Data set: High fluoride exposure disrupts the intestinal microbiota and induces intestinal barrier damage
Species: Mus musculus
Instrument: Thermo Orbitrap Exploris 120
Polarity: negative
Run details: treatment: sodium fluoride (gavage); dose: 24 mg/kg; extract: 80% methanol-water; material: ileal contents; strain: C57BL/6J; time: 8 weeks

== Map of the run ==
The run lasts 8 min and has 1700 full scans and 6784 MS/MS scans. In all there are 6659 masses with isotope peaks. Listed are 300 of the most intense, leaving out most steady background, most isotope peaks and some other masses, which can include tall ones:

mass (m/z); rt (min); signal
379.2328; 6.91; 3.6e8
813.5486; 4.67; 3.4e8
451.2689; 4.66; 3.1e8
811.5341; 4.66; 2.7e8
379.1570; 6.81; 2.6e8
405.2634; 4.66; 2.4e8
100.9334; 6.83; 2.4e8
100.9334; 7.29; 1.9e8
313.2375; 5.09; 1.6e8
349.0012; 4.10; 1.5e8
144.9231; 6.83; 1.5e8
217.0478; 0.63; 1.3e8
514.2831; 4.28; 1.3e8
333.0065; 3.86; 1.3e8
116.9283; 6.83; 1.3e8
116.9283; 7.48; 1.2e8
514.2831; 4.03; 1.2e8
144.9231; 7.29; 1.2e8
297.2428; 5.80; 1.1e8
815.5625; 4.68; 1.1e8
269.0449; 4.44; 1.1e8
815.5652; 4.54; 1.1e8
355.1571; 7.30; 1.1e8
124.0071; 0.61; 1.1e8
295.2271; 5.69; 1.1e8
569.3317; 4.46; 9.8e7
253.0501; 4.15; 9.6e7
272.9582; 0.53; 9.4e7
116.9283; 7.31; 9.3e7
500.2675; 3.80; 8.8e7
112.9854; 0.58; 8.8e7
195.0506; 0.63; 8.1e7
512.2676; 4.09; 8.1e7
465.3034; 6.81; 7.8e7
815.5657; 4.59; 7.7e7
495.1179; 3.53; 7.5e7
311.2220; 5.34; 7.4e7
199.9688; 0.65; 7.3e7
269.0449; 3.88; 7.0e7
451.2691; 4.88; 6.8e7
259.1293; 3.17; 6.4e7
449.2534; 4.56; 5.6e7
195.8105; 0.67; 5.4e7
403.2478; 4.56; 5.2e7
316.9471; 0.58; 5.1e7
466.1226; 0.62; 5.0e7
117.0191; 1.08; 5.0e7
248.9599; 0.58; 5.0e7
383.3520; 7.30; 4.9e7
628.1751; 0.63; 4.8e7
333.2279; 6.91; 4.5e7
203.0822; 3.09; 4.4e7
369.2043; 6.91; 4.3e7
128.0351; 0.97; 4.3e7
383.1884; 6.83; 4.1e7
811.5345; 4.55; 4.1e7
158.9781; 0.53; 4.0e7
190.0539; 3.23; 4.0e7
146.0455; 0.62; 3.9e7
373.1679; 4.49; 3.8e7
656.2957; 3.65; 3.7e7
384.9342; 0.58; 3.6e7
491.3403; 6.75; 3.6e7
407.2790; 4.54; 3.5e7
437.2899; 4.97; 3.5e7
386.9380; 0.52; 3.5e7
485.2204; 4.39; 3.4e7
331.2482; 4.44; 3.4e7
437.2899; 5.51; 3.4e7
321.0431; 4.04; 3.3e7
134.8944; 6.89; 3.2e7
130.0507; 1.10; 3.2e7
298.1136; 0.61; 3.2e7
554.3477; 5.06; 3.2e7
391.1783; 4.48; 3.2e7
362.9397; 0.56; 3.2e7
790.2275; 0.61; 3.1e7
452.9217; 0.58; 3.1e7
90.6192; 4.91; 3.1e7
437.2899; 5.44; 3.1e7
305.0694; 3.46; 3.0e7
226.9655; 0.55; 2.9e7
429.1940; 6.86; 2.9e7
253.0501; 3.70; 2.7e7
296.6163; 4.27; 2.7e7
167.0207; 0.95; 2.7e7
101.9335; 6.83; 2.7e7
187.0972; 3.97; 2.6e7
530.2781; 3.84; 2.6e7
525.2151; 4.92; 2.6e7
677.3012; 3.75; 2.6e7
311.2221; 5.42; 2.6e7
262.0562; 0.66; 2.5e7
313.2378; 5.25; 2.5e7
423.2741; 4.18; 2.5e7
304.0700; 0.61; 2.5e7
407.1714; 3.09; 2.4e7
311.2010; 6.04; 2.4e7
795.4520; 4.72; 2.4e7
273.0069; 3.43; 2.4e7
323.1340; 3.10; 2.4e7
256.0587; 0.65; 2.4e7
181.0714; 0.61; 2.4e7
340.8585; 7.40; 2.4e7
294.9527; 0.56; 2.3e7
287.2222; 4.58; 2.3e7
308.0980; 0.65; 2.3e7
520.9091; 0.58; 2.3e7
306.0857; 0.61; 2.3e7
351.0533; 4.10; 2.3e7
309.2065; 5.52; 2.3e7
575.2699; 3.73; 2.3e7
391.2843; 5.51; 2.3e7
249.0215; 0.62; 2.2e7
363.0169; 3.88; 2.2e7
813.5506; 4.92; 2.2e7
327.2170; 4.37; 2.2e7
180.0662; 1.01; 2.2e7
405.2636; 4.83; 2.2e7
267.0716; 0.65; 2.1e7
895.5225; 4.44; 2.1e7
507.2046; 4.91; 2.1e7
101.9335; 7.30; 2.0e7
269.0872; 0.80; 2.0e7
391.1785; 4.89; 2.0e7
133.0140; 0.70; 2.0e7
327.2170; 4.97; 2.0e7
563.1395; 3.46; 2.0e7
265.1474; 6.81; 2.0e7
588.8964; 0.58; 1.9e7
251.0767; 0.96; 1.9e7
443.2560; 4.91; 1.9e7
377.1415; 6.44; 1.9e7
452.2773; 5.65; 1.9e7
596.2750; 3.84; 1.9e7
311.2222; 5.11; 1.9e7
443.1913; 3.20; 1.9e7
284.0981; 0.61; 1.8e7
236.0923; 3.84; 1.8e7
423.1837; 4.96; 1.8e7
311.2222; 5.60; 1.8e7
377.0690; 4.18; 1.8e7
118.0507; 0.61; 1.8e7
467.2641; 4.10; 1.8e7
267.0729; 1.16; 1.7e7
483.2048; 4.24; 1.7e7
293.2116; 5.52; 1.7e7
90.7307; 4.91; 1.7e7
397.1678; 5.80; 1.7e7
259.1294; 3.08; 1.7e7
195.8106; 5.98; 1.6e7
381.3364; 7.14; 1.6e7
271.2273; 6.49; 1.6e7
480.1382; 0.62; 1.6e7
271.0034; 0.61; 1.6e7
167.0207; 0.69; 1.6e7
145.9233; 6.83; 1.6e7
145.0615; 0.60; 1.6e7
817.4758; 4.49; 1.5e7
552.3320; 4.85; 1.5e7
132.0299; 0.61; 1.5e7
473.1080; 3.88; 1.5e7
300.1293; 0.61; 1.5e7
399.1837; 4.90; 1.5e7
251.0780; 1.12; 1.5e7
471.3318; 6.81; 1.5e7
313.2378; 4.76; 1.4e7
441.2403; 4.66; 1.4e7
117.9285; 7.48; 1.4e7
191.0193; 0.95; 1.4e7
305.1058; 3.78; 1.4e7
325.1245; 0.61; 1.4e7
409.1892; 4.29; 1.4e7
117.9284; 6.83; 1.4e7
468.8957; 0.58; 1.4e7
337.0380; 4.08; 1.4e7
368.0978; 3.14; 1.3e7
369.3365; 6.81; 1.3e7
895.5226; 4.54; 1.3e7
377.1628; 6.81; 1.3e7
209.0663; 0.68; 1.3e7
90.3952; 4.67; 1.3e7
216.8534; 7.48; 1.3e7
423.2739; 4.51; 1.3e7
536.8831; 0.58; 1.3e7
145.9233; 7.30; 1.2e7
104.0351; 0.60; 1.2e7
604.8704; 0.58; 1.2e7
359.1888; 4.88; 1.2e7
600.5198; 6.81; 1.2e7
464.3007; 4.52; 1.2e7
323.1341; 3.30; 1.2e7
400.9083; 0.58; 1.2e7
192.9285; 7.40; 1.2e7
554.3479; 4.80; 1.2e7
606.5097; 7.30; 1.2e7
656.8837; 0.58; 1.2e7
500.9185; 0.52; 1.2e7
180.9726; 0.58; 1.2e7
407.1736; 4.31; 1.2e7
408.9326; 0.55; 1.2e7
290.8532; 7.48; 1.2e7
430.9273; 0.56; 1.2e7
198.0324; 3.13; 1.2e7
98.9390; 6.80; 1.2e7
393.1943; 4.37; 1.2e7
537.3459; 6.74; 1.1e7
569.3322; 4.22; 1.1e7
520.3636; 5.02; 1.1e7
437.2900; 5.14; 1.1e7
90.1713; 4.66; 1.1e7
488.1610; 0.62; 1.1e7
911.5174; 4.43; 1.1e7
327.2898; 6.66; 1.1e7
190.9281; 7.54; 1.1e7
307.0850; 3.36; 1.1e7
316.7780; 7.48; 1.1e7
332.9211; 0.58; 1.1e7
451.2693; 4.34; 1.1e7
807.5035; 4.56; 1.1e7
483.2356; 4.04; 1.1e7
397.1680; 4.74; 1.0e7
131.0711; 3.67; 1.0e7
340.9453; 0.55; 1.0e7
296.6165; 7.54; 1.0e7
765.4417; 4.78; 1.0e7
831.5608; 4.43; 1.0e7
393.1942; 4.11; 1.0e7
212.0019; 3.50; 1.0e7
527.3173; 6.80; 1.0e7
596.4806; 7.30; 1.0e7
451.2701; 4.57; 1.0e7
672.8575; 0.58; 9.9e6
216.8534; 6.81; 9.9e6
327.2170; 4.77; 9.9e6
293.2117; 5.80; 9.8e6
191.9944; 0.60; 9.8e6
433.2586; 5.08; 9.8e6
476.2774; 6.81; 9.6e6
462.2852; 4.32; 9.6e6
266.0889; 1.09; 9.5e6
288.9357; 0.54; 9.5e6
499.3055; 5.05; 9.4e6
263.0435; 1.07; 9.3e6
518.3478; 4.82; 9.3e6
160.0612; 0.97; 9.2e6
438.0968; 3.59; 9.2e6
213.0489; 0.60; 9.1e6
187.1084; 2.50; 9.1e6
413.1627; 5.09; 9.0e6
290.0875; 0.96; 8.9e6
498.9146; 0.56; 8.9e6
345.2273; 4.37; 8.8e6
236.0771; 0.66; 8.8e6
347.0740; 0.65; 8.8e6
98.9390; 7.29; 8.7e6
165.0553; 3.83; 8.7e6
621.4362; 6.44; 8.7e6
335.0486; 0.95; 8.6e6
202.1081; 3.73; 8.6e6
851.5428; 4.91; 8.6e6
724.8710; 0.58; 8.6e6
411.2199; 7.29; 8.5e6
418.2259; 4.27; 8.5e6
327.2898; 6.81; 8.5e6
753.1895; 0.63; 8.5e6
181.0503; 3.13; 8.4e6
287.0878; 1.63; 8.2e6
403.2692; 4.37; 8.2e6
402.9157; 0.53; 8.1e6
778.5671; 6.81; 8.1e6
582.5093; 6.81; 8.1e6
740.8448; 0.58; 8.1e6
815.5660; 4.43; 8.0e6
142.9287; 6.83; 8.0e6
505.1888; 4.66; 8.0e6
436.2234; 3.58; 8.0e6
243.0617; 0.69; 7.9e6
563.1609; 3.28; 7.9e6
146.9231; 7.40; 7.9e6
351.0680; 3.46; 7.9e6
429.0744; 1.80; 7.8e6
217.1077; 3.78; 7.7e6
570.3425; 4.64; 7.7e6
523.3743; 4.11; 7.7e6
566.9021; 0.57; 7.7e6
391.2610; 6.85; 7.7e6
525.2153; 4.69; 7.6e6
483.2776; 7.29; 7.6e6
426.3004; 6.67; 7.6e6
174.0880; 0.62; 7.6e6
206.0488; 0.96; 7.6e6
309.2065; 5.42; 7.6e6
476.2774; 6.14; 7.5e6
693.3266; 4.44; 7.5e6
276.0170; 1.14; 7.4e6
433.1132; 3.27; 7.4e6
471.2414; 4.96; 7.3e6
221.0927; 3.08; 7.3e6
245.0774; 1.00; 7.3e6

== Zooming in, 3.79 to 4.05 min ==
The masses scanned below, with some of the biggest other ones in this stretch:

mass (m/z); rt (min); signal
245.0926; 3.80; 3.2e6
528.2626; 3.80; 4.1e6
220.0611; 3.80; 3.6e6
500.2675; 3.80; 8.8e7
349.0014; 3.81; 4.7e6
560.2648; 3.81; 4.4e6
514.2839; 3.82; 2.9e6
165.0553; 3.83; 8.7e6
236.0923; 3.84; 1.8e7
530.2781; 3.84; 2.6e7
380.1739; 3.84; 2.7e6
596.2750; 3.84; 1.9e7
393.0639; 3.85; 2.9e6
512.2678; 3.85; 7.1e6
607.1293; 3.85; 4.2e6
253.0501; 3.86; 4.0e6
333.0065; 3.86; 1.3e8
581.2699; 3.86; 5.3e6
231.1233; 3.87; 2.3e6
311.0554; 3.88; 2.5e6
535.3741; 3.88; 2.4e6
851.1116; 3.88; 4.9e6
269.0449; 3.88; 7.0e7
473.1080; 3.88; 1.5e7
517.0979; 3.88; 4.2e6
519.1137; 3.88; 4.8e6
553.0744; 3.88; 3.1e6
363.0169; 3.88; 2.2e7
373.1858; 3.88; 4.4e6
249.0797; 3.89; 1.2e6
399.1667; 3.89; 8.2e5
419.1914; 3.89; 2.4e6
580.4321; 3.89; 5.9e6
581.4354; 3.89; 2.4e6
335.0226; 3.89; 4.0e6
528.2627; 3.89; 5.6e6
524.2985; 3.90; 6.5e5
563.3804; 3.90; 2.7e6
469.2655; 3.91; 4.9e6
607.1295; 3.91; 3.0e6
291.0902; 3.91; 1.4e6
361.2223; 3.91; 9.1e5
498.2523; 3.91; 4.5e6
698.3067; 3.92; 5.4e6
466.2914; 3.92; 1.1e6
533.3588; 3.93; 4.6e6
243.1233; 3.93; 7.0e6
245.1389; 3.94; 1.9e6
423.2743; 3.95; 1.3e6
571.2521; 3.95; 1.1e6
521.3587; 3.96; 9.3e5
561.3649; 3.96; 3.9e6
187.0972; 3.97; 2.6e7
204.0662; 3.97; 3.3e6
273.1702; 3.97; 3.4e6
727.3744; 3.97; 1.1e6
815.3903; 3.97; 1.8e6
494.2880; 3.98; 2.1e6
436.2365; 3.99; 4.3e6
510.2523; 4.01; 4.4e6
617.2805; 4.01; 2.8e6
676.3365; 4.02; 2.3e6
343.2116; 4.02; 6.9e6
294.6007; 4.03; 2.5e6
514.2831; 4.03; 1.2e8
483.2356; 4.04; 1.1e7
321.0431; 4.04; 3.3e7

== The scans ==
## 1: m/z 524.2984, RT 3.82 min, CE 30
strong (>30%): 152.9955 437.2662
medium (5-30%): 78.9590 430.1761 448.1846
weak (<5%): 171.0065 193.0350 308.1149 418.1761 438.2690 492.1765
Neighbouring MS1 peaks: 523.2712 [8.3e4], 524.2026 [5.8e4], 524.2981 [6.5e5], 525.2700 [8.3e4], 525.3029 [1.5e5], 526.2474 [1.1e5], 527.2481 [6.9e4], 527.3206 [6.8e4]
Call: C24H48NO9P, seen as [M-H]-: LPS 18:0. The spectrum gives chain length, not branching or attachment site.
Peaks:
- m/z 437.2662 C21H42O7P-
- m/z 171.0065 C3H8O6P-
- m/z 152.9955 C3H6O5P-
- m/z 78.9590 O3P-

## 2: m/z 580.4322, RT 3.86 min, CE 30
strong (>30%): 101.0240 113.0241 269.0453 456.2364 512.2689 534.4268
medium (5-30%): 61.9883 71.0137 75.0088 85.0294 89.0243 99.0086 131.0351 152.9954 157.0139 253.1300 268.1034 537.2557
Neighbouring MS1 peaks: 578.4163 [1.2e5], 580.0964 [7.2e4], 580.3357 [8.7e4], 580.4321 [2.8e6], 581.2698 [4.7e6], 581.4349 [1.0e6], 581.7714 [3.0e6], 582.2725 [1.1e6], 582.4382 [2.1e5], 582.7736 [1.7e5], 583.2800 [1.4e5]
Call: Neutral losses: CH2O2 to 534.4268. Fragments with one fitting formula: 157.0139 C6H5O5-, 131.0351 C5H7O4-, 113.0241 C5H5O3-, 101.0240 C4H5O3-, 99.0086 C4H3O3-, 89.0243 C3H5O3-, 85.0294 C4H5O2-, 75.0088 C2H3O3-, 71.0137 C3H3O2-. Possible markers: 113.0241 (hexuronic acid or hexose fragment), 89.0243 (lactate). No confident formula. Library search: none.

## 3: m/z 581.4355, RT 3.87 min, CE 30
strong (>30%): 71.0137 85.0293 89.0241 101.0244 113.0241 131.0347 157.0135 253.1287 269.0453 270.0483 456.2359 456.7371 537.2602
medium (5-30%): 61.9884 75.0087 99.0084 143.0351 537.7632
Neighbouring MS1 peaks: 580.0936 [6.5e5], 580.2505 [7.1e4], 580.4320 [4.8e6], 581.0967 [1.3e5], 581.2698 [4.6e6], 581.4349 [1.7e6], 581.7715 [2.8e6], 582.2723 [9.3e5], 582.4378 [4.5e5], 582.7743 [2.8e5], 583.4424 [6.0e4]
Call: Fragments with one fitting formula: 143.0351 C6H7O4-, 131.0347 C5H7O4-, 113.0241 C5H5O3-, 101.0244 C4H5O3-, 99.0084 C4H3O3-, 89.0241 C3H5O3-, 85.0293 C4H5O2-, 75.0087 C2H3O3-, 71.0137 C3H3O2-. Possible markers: 113.0241 (hexuronic acid or hexose fragment), 89.0241 (lactate). No confident formula. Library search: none. The spectrum may be mixed.

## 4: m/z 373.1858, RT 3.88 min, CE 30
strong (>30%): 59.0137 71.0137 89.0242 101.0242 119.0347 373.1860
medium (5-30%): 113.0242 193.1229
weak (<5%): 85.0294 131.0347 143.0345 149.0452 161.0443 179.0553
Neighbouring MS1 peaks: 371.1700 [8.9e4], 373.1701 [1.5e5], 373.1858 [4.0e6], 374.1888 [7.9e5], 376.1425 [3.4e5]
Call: Neutral formula C18H30O8 ([M-H]-); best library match 2-[2-[(Z)-pent-2-enyl]-3-[3,4,5-trihydroxy-6-(hydroxymethyl)oxan-2-yl]oxycyclopentyl]acetic acid, SMILES CCC=CCC1C(CC(=O)O)CCC1OC1OC(CO)C(O)C(O)C1O. Regioisomers cannot be ruled out by MS2.
Peaks:
- m/z 373.1860 C18H29O8- precursor
- m/z 193.1229 C12H17O2-
- m/z 119.0347 C4H7O4-
- m/z 113.0242 C5H5O3-
- m/z 101.0242 C4H5O3-
- m/z 89.0242 C3H5O3-
- m/z 71.0137 C3H3O2-
- m/z 59.0137 C2H3O2-

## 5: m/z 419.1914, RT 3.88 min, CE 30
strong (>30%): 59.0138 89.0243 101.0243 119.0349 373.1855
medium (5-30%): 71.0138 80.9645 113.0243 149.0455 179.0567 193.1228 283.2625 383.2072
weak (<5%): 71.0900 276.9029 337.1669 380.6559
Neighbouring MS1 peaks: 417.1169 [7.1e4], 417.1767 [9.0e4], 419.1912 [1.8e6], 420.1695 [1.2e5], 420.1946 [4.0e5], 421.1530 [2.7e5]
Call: Elutes with scan 4, and the two masses fit one molecule, C18H30O8, as [M-H]- there and [M+HCOO]- here. The ion is then C19H31O10-.
Peaks:
- m/z 373.1855 C18H29O8-
- m/z 193.1228 C12H17O2-
- m/z 179.0567 C6H11O6-
- m/z 149.0455 C5H9O5-
- m/z 119.0349 C4H7O4-
- m/z 113.0243 C5H5O3-
- m/z 101.0243 C4H5O3-
- m/z 89.0243 C3H5O3-
- m/z 71.0138 C3H3O2-
- m/z 59.0138 C2H3O2-

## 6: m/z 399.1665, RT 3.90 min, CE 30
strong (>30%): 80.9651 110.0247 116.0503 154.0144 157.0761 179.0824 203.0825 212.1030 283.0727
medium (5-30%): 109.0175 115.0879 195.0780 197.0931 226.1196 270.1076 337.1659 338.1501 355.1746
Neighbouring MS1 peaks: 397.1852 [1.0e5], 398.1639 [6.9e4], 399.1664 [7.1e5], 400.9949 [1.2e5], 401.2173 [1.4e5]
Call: Fragments with one fitting formula: 154.0144 C6H4NO4-, 116.0503 C8H6N-, 115.0879 C5H11N2O-, 110.0247 C5H4NO2-. No confident formula. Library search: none.

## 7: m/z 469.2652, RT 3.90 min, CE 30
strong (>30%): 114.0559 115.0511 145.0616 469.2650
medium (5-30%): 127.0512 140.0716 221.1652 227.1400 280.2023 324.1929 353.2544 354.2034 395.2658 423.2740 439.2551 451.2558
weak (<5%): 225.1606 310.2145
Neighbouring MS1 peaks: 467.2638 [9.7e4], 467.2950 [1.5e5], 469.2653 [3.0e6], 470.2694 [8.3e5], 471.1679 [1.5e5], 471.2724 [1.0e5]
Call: Likely formula C22H38N4O7 ([M-H]-, ion C22H37N4O7-). (p = 0.99).
Peaks:
- m/z 469.2650 C22H37N4O7- precursor
- m/z 451.2558 C22H35N4O6-
- m/z 439.2551 C21H35N4O6-
- m/z 395.2658 C20H35N4O4-
- m/z 354.2034 C17H28N3O5-
- m/z 324.1929 C16H26N3O4-
- m/z 280.2023 C15H26N3O2-
- m/z 227.1400 C11H19N2O3-
- m/z 221.1652 C13H21N2O-
- m/z 145.0616 C5H9N2O3-
- m/z 140.0716 C7H10NO2-
- m/z 127.0512 C5H7N2O2-
- m/z 115.0511 C4H7N2O2-
- m/z 114.0559 C5H8NO2-

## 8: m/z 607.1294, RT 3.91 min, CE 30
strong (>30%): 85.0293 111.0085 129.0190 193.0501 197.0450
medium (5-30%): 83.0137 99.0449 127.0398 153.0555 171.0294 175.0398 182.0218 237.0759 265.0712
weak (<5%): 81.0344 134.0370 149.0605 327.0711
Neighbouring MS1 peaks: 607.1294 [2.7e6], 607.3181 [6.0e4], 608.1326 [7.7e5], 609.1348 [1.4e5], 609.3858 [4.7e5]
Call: Likely formula C27H28O16 ([M-H]-, ion C27H27O16-). (p = 0.99).
Peaks:
- m/z 327.0711 C14H15O9-
- m/z 265.0712 C13H13O6-
- m/z 237.0759 C12H13O5-
- m/z 197.0450 C9H9O5-
- m/z 193.0501 C10H9O4-
- m/z 175.0398 C10H7O3-
- m/z 171.0294 C7H7O5-
- m/z 153.0555 C8H9O3-
- m/z 149.0605 C9H9O2-
- m/z 129.0190 C5H5O4-
- m/z 127.0398 C6H7O3-
- m/z 111.0085 C5H3O3-
- m/z 99.0449 C5H7O2-
- m/z 85.0293 C4H5O2-
- m/z 83.0137 C4H3O2-
- m/z 81.0344 C5H5O-

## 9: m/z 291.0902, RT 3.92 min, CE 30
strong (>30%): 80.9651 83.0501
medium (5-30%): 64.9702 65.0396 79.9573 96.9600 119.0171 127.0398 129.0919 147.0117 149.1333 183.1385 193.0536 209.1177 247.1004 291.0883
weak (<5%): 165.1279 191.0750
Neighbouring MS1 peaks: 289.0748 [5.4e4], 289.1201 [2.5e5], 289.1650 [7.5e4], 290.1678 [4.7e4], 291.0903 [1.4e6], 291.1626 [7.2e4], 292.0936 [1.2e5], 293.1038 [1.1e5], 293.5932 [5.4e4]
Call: Likely formula C12H20O6S ([M-H]-, ion C12H19O6S-). (p = 0.97).
Peaks:
- m/z 291.0883 C12H19O6S- precursor
- m/z 247.1004 C11H19O4S-
- m/z 209.1177 C12H17O3-
- m/z 193.0536 C7H13O4S-
- m/z 183.1385 C11H19O2-
- m/z 149.1333 C11H17-
- m/z 147.0117 C5H7O3S-
- m/z 129.0919 C7H13O2-
- m/z 127.0398 C6H7O3-
- m/z 119.0171 C4H7O2S-
- m/z 96.9600 HO4S-
- m/z 83.0501 C5H7O-
- m/z 80.9651 HO3S-
- m/z 65.0396 C5H5-
- m/z 64.9702 HO2S-

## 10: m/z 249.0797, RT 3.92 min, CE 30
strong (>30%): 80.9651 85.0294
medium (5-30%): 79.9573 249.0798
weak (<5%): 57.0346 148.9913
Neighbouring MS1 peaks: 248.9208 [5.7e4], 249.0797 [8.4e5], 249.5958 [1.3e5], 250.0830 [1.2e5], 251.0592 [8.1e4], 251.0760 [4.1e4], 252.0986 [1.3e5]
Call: Likely formula C10H18O5S ([M-H]-, ion C10H17O5S-). (p = 0.99).
Peaks:
- m/z 249.0798 C10H17O5S- precursor
- m/z 148.9913 C4H5O4S-
- m/z 85.0294 C4H5O2-
- m/z 80.9651 HO3S-

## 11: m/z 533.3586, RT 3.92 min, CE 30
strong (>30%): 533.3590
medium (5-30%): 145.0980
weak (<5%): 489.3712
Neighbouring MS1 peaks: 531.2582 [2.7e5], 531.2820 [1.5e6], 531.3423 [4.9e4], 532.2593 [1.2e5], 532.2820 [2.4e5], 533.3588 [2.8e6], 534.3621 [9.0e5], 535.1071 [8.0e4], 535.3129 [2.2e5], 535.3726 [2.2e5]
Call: Likely formula C30H50N2O6 ([M-H]-, ion C30H49N2O6-). (p = 0.98). Likely class: Steroids and steroid derivatives.
Ranked candidates for C30H50N2O6 [M-H]-:
- CC(CCC(=O)NC(CCCCN)C(=O)O)C1CCC2C3C(O)CC4CC(O)CCC4(C)C3CC(=O)C12C (in silico) 0.09
- CC(CCC(=O)NC(CCCCN)C(=O)O)C1CCC2C3C(=O)C(O)C4CC(O)CCC4(C)C3CCC12C (in silico) 0.06
- other 0.85
Peaks:
- m/z 533.3590 C30H49N2O6- precursor
- m/z 145.0980 C6H13N2O2-

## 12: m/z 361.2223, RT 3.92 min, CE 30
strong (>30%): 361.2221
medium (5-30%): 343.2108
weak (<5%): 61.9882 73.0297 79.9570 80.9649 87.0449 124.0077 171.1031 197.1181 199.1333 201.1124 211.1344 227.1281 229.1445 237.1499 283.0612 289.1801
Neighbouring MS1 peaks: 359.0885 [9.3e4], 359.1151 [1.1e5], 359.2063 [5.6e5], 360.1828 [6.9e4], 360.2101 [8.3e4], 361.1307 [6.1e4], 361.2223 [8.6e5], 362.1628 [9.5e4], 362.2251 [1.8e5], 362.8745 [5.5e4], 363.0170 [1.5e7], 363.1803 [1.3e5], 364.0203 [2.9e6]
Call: Ion formula C18H33O7-; adduct and structure open.

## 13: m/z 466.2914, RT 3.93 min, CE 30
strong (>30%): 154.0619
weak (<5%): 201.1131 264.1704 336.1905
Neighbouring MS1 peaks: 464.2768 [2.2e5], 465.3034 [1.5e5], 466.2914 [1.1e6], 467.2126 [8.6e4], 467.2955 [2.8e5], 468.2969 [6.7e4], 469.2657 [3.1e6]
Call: Best ion formula, uncertain: C24H40N3O6-. (p = 0.74). Likely class: Carboxylic acids and derivatives.
Peaks:
- m/z 154.0619 C6H8N3O2-

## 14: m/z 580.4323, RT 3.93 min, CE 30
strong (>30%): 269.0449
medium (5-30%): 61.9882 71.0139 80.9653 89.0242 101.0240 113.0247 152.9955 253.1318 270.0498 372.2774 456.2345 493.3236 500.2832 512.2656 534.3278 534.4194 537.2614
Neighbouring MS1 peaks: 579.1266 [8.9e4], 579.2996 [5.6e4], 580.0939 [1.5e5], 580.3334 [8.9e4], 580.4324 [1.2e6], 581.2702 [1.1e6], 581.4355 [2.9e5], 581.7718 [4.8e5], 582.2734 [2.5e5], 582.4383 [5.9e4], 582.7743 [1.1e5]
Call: Fragments with one fitting formula: 113.0247 C5H5O3-, 101.0240 C4H5O3-, 89.0242 C3H5O3-, 71.0139 C3H3O2-. No confident formula. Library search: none.

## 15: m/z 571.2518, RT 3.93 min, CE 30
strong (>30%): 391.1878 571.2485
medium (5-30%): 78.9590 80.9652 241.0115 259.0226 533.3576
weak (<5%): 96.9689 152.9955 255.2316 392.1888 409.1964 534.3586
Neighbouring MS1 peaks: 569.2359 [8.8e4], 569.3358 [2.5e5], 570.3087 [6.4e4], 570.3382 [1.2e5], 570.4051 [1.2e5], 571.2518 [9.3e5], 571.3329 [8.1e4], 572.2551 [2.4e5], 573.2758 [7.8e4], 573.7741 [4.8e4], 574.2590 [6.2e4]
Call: Best ion formula, uncertain: C24H44O13P-. (p = 0.76).
Peaks:
- m/z 571.2485 C24H44O13P- precursor
- m/z 391.1878 C18H32O7P-
- m/z 259.0226 C6H12O9P-
- m/z 241.0115 C6H10O8P-
- m/z 78.9590 O3P-

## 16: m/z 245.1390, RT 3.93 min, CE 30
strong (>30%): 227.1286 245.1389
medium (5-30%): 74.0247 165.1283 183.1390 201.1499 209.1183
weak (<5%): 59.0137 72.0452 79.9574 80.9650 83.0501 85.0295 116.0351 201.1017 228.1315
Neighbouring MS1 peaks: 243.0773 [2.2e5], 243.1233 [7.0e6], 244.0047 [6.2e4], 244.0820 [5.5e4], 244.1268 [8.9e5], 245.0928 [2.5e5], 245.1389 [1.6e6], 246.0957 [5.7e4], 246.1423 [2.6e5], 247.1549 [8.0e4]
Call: Likely formula C12H22O5 ([M-H]-, ion C12H21O5-). (p = 0.96).
Ranked candidates for C12H22O5 [M-H]-:
- 5-hydroxydodecanedioic acid, O=C(O)CCCCCCC(O)CCCC(=O)O 0.20
- 6-hydroxydodecanedioic acid, O=C(O)CCCCCC(O)CCCCC(=O)O 0.16
- 4-hydroxydodecanedioic acid, O=C(O)CCCCCCCC(O)CCC(=O)O (in silico) 0.06
- other 0.58
Peaks:
- m/z 245.1389 C12H21O5- precursor
- m/z 227.1286 C12H19O4-
- m/z 209.1183 C12H17O3-
- m/z 201.1499 C11H21O3-
- m/z 183.1390 C11H19O2-
- m/z 165.1283 C11H17O-
- m/z 83.0501 C5H7O-

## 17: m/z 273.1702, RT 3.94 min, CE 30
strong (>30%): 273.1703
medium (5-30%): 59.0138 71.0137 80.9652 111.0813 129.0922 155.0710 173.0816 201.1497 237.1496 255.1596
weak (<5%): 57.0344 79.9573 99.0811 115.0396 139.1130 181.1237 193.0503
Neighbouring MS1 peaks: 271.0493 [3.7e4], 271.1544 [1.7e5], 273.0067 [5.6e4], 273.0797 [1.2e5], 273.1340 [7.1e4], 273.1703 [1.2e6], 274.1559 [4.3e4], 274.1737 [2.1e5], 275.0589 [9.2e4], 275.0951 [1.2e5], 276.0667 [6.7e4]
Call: A weak lead: FA 14:1;O3, C14H26O5, [M-H]-. (p = 0.62).
Peaks:
- m/z 273.1703 C14H25O5- precursor
- m/z 255.1596 C14H23O4-
- m/z 237.1496 C14H21O3-
- m/z 201.1497 C11H21O3-
- m/z 181.1237 C11H17O2-
- m/z 173.0816 C8H13O4-
- m/z 155.0710 C8H11O3-
- m/z 139.1130 C9H15O-
- m/z 129.0922 C7H13O2-
- m/z 115.0396 C5H7O3-
- m/z 111.0813 C7H11O-
- m/z 99.0811 C6H11O-
- m/z 71.0137 C3H3O2-
- m/z 59.0138 C2H3O2-
- m/z 57.0344 C3H5O-

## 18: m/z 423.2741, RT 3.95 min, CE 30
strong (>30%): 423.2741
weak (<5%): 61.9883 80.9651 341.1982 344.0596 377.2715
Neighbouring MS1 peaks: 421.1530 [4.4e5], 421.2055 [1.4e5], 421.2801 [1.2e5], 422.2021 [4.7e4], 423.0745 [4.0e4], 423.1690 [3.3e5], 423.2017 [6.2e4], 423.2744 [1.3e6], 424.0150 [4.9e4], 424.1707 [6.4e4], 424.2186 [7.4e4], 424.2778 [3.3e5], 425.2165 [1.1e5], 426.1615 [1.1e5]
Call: Best ion formula, uncertain: C24H39O6-.

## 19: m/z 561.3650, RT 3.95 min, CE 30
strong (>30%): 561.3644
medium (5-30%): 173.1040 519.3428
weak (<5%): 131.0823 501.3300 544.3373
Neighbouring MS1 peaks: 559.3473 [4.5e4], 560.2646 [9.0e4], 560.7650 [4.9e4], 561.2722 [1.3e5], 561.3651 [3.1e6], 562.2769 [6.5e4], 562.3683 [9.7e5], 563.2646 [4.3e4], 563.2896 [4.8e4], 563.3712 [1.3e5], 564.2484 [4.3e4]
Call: Likely formula C30H50N4O6 ([M-H]-, ion C30H49N4O6-). (p = 0.97). Likely class: Steroids and steroid derivatives.
Ranked candidates for C30H50N4O6 [M-H]-:
- CC(CCC(=O)NC(CCCNC(=N)N)C(=O)O)C1CCC2C3C(O)CC4CC(=O)CCC4(C)C3CC(O)C12C (in silico) 0.10
- CC(CCC(=O)NC(CCCNC(=N)N)C(=O)O)C1CCC2C3C(=O)C(O)C4CC(O)CCC4(C)C3CCC12C (in silico) 0.04
- other 0.86
Peaks:
- m/z 561.3644 C30H49N4O6- precursor
- m/z 544.3373 C30H46N3O6-
- m/z 519.3428 C29H47N2O6-
- m/z 173.1040 C6H13N4O2-
- m/z 131.0823 C5H11N2O2-

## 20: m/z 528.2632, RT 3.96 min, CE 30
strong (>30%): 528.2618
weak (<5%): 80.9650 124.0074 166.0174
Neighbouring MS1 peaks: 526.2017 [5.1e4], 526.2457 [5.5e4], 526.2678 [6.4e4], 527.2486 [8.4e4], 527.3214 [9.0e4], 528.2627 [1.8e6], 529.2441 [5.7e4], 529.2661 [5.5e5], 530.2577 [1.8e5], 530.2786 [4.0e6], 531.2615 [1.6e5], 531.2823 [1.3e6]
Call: Best ion formula, uncertain: C26H42NO8S-. (p = 0.55).
Ranked candidates for C26H43NO8S [M-H]-:
- CC(C=CC(=O)NCCS(=O)(=O)O)C1CCC2C3C(O)C(O)C4CC(O)CCC4(C)C3CC(O)C12C 0.26
- other 0.74
Peaks:
- m/z 528.2618 C26H42NO8S- precursor
- m/z 166.0174 C4H8NO4S-
- m/z 124.0074 C2H6NO3S-
- m/z 80.9650 HO3S-

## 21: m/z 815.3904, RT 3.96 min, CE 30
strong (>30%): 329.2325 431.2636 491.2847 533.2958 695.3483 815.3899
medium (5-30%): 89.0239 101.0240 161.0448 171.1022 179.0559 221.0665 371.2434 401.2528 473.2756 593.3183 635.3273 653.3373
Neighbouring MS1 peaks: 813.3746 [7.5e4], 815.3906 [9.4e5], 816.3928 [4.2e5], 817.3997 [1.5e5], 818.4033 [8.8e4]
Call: Likely formula C36H64O20 ([M-H]-, ion C36H63O20-). (p = 0.85).
Peaks:
- m/z 815.3899 C36H63O20- precursor
- m/z 695.3483 C32H55O16-
- m/z 653.3373 C30H53O15-
- m/z 635.3273 C30H51O14-
- m/z 593.3183 C28H49O13-
- m/z 533.2958 C26H45O11-
- m/z 491.2847 C24H43O10-
- m/z 473.2756 C24H41O9-
- m/z 431.2636 C22H39O8-
- m/z 401.2528 C21H37O7-
- m/z 371.2434 C20H35O6-
- m/z 329.2325 C18H33O5-
- m/z 221.0665 C8H13O7-
- m/z 179.0559 C6H11O6-
- m/z 171.1022 C9H15O3-
- m/z 161.0448 C6H9O5-
- m/z 101.0240 C4H5O3-
- m/z 89.0239 C3H5O3-

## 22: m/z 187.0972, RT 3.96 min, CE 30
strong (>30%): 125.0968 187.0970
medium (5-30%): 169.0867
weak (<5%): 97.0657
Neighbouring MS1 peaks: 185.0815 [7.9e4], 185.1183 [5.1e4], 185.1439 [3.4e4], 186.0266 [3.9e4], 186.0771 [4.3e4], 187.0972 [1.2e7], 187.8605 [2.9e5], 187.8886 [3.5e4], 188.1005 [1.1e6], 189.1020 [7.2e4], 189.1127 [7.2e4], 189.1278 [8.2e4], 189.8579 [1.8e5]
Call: Likely formula C9H16O4 ([M-H]-, ion C9H15O4-). (p = 0.88).
Ranked candidates for C9H16O4 [M-H]-:
- Azelaic acid, O=C(O)CCCCCCCC(=O)O 0.29
- other 0.71
Peaks:
- m/z 187.0970 C9H15O4- precursor
- m/z 169.0867 C9H13O3-
- m/z 125.0968 C8H13O-

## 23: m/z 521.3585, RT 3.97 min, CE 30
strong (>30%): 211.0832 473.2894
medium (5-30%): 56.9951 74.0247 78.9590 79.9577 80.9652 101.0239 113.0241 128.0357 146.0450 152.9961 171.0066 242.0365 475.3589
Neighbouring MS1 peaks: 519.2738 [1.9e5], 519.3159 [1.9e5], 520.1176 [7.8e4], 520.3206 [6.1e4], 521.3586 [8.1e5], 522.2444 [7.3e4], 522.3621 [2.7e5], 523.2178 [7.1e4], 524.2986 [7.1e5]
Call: Fragments with one fitting formula: 113.0241 C5H5O3-, 101.0239 C4H5O3-, 74.0247 C2H4NO2-. Possible markers: 74.0247 (glycinate). No confident formula. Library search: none.

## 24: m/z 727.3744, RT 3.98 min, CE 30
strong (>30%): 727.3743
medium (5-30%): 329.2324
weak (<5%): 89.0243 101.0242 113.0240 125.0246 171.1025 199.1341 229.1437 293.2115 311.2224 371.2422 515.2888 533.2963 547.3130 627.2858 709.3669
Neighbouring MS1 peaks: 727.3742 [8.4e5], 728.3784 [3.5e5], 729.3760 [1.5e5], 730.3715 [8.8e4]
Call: Formula candidates: C44H56O7P-, score 0.54. If C44H56O7P-: peaks explained: 709.3669 C44H54O6P-, 627.2858 C38H44O6P-, 311.2224 C18H31O4-, 293.2115 C18H29O3-, 229.1437 C12H21O4-, 199.1341 C11H19O3-, 171.1025 C9H15O3-, 125.0246 C6H5O3-, 113.0240 C5H5O3-, 101.0242 C4H5O3-, 89.0243 C3H5O3-. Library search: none.

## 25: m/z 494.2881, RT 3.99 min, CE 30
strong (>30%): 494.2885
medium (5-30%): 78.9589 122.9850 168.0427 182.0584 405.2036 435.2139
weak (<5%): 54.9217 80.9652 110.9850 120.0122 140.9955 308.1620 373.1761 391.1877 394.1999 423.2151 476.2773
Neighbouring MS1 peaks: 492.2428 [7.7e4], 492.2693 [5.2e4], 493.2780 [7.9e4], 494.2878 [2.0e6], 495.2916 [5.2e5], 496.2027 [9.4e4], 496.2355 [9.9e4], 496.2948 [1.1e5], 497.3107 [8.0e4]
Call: Likely formula C23H46NO8P ([M-H]-, ion C23H45NO8P-). (p = 0.74). Likely class: Glycerophospholipids.
Peaks:
- m/z 494.2885 C23H45NO8P- precursor
- m/z 476.2773 C23H43NO7P-
- m/z 435.2139 C20H36O8P-
- m/z 423.2151 C19H36O8P-
- m/z 405.2036 C19H34O7P-
- m/z 394.1999 C17H33NO7P-
- m/z 391.1877 C18H32O7P-
- m/z 308.1620 C13H27NO5P-
- m/z 182.0584 C5H13NO4P-
- m/z 168.0427 C4H11NO4P-
- m/z 140.9955 C2H6O5P-
- m/z 122.9850 C2H4O4P-
- m/z 78.9589 O3P-

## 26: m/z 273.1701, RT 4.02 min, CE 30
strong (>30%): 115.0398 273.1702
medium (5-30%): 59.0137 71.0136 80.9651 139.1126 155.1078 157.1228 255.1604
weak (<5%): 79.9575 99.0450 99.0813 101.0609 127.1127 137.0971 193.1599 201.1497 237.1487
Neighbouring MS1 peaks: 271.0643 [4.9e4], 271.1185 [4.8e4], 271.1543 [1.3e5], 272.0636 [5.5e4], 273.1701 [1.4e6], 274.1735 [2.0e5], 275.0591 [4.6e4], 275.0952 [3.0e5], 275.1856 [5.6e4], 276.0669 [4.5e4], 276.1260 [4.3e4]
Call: A weak lead: FA 14:1;O3, C14H26O5, [M-H]-. (p = 0.64).
Peaks:
- m/z 273.1702 C14H25O5- precursor
- m/z 255.1604 C14H23O4-
- m/z 237.1487 C14H21O3-
- m/z 201.1497 C11H21O3-
- m/z 193.1599 C13H21O-
- m/z 157.1228 C9H17O2-
- m/z 155.1078 C9H15O2-
- m/z 139.1126 C9H15O-
- m/z 137.0971 C9H13O-
- m/z 127.1127 C8H15O-
- m/z 115.0398 C5H7O3-
- m/z 101.0609 C5H9O2-
- m/z 99.0813 C6H11O-
- m/z 99.0450 C5H7O2-
- m/z 71.0136 C3H3O2-
- m/z 59.0137 C2H3O2-

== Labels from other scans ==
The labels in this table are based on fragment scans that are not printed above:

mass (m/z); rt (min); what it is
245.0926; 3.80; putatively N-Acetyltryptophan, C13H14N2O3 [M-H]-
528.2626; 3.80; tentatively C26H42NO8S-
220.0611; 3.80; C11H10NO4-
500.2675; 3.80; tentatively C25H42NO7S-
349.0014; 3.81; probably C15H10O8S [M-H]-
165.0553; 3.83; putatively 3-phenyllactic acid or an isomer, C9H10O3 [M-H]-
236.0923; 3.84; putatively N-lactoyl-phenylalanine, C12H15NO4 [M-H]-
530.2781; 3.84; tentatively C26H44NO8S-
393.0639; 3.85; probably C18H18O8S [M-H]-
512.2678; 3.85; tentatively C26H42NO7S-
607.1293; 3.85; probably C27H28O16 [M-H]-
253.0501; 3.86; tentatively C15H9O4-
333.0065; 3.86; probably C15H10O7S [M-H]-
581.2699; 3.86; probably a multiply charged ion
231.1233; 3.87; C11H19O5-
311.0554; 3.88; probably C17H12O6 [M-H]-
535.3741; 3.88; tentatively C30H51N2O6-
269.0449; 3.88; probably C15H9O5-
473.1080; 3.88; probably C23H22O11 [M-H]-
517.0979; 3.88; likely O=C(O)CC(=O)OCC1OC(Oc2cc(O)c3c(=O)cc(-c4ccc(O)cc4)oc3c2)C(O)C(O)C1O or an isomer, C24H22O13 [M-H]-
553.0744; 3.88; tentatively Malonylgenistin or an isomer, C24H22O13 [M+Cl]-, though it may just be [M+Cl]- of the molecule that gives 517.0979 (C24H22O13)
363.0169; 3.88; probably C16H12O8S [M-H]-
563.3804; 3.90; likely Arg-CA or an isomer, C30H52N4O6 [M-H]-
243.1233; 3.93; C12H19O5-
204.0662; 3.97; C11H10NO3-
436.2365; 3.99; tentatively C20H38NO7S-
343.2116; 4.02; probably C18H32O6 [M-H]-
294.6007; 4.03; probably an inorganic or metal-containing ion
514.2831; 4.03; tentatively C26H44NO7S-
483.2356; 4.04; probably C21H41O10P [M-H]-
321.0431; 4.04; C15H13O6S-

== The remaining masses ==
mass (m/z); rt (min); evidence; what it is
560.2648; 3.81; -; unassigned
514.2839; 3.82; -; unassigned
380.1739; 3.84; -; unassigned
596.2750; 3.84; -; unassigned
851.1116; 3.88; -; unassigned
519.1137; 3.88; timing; probably [M+HCOO]- of the molecule that gives 473.1080 (C23H22O11)
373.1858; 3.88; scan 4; putatively 2-[2-[(Z)-pent-2-enyl]-3-[3,4,5-trihydroxy-6-(hydroxymethyl)oxan-2-yl]oxycyclopentyl]acetic acid or an isomer, C18H30O8 [M-H]-
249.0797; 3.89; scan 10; probably C10H18O5S [M-H]-
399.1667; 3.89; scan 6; unassigned
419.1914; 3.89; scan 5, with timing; probably [M+HCOO]- of the molecule that gives 373.1858 (C18H30O8)
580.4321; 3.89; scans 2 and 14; unassigned
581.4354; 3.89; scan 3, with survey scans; probably an isotope peak of 580.4321
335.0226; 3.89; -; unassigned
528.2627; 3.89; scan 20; tentatively C26H42NO8S-
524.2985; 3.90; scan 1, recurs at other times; putatively LPS 18:0, C24H48NO9P [M-H]- (perhaps background, or a peak's tail)
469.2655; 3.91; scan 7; probably C22H38N4O7 [M-H]-
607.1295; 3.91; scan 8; probably C27H28O16 [M-H]-
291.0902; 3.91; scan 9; probably C12H20O6S [M-H]-
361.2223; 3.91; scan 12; probably C18H33O7-
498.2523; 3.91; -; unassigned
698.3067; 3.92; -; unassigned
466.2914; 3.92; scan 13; tentatively C24H40N3O6-
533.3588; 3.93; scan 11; probably C30H50N2O6 [M-H]-
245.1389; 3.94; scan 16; probably C12H22O5 [M-H]-
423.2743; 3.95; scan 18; tentatively C24H39O6-
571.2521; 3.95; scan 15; tentatively C24H44O13P-
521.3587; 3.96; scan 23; unassigned
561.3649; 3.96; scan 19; probably C30H50N4O6 [M-H]-
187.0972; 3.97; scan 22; probably C9H16O4 [M-H]-
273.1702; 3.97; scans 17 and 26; tentatively FA 14:1;O3, C14H26O5 [M-H]-
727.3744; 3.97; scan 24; unassigned
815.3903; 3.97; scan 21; probably C36H64O20 [M-H]-
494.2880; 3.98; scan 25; probably C23H46NO8P [M-H]-
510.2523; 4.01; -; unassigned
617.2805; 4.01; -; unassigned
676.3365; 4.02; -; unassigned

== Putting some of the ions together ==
- At 3.88 min, 2 masses probably come from one molecule, C23H22O11: 473.1080 [M-H]- and 519.1137 [M+HCOO]-.
- At 3.88 min, 2 masses probably come from one molecule, putatively 2-[2-[(Z)-pent-2-enyl]-3-[3,4,5-trihydroxy-6-(hydroxymethyl)oxan-2-yl]oxycyclopentyl]acetic acid or an isomer (C18H30O8): 373.1858 [M-H]- and 419.1914 [M+HCOO]-.